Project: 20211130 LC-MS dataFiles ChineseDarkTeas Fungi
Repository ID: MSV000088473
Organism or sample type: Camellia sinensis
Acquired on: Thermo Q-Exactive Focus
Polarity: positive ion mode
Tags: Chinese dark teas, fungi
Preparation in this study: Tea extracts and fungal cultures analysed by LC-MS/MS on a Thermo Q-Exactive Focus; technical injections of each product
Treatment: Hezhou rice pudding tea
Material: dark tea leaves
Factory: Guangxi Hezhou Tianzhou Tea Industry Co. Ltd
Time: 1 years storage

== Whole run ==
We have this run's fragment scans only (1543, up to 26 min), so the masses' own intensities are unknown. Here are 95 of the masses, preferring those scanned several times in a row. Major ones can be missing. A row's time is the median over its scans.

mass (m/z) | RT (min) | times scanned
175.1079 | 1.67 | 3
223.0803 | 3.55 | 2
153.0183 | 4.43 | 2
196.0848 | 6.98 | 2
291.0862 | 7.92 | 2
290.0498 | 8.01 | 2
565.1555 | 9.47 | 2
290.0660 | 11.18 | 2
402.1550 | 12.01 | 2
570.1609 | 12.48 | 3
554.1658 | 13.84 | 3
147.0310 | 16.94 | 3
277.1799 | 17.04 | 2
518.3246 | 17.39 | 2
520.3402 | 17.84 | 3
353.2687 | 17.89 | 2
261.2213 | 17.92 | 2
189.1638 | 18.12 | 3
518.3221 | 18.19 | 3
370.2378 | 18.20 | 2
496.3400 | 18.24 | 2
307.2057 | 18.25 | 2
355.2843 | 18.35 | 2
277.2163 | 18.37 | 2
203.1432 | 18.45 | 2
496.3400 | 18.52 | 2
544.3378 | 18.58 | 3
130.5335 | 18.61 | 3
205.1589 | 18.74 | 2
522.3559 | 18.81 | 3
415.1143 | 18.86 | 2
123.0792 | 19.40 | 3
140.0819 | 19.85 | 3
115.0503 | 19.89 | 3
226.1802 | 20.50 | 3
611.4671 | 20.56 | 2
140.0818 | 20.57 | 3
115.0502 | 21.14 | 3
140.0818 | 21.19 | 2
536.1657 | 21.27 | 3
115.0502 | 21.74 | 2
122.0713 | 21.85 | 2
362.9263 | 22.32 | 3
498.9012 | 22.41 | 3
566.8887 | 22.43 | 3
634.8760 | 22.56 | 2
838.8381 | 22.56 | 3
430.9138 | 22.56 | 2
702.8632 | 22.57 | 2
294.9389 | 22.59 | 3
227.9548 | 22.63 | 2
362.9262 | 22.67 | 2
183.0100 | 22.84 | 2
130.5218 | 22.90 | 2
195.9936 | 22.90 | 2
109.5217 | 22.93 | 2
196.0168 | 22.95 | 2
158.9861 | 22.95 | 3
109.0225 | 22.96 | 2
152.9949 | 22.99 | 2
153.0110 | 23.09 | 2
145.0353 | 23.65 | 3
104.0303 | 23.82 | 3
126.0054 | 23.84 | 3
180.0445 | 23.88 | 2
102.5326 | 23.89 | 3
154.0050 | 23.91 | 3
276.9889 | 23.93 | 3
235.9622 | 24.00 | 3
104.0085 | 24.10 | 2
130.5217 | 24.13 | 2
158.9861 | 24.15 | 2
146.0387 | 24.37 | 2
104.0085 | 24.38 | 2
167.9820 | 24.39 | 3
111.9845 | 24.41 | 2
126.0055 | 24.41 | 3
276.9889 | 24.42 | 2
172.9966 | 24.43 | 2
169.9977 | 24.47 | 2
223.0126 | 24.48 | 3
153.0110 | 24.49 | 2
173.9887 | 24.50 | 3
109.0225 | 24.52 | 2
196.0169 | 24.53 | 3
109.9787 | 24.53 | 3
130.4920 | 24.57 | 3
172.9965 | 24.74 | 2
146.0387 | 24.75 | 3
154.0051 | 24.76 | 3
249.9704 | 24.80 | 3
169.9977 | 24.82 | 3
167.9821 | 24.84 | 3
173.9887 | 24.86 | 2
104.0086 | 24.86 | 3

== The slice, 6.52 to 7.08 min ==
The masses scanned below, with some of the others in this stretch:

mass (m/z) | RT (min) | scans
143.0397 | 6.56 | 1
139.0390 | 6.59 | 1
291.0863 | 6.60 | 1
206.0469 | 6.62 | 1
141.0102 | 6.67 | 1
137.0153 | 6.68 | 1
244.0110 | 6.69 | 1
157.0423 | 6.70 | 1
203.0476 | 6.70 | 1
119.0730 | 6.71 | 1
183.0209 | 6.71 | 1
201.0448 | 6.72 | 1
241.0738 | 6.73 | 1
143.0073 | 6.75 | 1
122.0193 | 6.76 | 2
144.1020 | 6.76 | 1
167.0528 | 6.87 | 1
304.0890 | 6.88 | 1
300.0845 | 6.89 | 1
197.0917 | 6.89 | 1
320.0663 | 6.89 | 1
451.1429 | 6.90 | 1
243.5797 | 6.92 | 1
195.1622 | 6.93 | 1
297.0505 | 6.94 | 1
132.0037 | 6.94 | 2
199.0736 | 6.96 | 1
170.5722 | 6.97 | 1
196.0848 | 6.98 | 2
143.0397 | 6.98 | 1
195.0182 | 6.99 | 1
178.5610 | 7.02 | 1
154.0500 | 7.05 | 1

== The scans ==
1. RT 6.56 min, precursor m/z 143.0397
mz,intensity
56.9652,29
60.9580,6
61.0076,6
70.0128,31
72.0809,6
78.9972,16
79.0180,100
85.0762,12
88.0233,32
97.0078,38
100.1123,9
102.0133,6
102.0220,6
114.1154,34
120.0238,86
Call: Unassigned.

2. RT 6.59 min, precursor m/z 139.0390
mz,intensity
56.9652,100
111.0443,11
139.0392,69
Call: C7H7O3+; most likely C7H6O3 as [M+H]+. No structure assigned. Some main peaks are unassigned, so the spectrum may be mixed.

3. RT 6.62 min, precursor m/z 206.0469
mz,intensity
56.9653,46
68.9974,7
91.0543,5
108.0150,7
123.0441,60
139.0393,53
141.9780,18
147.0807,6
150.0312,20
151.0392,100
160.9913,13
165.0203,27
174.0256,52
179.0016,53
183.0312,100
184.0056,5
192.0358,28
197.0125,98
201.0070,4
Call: Likely calcium adduct ion: CaC7H13NO2Na+. Confidence 0.56.

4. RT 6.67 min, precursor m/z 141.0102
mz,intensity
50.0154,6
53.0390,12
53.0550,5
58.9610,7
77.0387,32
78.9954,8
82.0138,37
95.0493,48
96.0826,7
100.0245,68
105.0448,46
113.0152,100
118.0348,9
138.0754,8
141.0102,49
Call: C7H6ClO+; most likely C7H5ClO as [M+H]+. No structure assigned. Some main peaks are unassigned, so the spectrum may be mixed.

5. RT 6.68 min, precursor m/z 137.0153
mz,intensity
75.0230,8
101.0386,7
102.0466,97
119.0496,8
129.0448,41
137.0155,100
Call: Tentative composition C8H6Cl+. Confidence 0.50.
Peak assignments: 101.0386 C8H5+ loss of HCl | 102.0466 C8H6+• | 137.0155 precursor

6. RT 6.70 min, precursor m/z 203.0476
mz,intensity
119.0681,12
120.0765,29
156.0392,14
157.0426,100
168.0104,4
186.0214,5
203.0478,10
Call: Likely iron adduct ion: FeC6H15N2O2+. Confidence 0.87.

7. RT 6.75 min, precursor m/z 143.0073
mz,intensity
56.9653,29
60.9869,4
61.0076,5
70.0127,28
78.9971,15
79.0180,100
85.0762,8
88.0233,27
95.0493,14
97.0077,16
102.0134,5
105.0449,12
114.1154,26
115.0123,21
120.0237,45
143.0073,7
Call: Mass differences fit CO to 115.0123.

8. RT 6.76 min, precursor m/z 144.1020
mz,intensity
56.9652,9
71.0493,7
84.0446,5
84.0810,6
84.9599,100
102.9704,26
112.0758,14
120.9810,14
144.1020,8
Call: Tentative composition C7H14NO2+. Some main peaks are unassigned, so the spectrum may be mixed.

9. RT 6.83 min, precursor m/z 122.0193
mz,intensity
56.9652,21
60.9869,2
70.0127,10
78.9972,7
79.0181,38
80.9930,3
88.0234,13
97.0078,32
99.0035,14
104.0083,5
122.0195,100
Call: Mass differences fit H2O to 104.0083.

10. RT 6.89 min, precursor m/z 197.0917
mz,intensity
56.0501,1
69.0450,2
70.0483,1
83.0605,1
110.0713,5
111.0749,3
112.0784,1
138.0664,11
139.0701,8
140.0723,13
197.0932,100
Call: Fragments with one fitting formula: 138.0664 C6H8N3O+, 83.0605 C4H7N2+, 69.0450 C3H5N2+.

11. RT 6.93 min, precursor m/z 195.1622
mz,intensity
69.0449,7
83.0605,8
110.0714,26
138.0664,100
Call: Fragments with one fitting formula: 110.0714 C5H8N3+, 83.0605 C4H7N2+, 69.0449 C3H5N2+.

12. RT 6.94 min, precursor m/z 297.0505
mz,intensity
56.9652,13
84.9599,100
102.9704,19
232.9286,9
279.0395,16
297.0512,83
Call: Reads as inorganic or metal-containing ion. Confidence 0.80.

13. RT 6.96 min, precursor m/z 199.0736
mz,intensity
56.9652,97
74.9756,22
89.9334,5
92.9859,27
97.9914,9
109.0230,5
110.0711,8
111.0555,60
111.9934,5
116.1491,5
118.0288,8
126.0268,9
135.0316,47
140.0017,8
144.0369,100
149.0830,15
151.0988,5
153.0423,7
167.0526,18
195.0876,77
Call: Fragments with one fitting formula: 110.0711 C5H8N3+.

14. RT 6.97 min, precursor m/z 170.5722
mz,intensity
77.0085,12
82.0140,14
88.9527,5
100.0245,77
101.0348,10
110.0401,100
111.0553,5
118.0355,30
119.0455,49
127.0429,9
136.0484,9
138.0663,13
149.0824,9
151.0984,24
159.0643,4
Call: Unassigned.

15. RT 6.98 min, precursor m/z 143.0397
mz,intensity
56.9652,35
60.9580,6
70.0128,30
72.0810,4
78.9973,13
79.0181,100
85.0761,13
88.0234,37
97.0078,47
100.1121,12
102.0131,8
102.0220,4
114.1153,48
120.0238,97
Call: Not annotated.

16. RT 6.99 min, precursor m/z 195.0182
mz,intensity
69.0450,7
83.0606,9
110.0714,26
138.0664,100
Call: Fragments with one fitting formula: 83.0606 C4H7N2+, 69.0450 C3H5N2+.

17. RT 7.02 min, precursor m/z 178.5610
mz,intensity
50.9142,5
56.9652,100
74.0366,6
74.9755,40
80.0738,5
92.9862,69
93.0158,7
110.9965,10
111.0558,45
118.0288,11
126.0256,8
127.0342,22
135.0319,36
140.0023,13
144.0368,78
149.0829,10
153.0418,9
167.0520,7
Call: No annotation.

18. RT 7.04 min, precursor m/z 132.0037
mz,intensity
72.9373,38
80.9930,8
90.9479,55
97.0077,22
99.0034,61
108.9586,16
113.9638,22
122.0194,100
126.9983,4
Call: Reads as inorganic or metal-containing ion. Confidence 0.80.

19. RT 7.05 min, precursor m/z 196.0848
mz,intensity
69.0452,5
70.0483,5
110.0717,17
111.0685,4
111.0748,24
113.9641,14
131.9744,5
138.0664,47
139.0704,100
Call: Fragments with one fitting formula: 138.0664 C6H8N3O+, 110.0717 C5H8N3+.

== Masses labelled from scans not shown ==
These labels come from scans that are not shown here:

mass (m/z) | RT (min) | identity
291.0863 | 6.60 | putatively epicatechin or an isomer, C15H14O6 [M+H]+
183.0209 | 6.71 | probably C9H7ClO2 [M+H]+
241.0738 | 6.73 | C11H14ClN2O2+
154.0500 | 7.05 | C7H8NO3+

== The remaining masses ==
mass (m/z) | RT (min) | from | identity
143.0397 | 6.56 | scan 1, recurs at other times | not assigned (perhaps background, or a peak's tail)
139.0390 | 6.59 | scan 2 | probably C7H6O3 [M+H]+ (the spectrum may be mixed)
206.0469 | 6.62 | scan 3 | probably a calcium adduct ion
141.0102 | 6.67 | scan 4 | probably C7H5ClO [M+H]+ (the spectrum may be mixed)
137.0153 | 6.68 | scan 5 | tentatively C8H6Cl+
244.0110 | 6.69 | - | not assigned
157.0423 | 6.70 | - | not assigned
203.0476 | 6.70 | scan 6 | probably an iron adduct ion
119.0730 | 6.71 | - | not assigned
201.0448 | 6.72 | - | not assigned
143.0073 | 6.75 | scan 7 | not assigned
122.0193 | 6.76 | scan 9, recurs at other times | not assigned (perhaps background, or a peak's tail)
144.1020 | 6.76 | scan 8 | tentatively C7H14NO2+ (the spectrum may be mixed)
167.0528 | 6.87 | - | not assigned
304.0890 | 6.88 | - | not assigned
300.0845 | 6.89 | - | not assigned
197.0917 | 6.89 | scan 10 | not assigned
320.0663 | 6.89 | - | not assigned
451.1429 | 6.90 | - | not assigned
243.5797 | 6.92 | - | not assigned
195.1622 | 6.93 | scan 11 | not assigned
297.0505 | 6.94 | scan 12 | probably an inorganic or metal-containing ion
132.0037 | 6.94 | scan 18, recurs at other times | probably an inorganic or metal-containing ion (perhaps background, or a peak's tail)
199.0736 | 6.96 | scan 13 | not assigned
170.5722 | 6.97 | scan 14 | not assigned
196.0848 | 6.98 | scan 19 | not assigned
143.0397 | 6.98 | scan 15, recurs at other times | not assigned (perhaps background, or a peak's tail)
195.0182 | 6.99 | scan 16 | not assigned
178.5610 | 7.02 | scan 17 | not assigned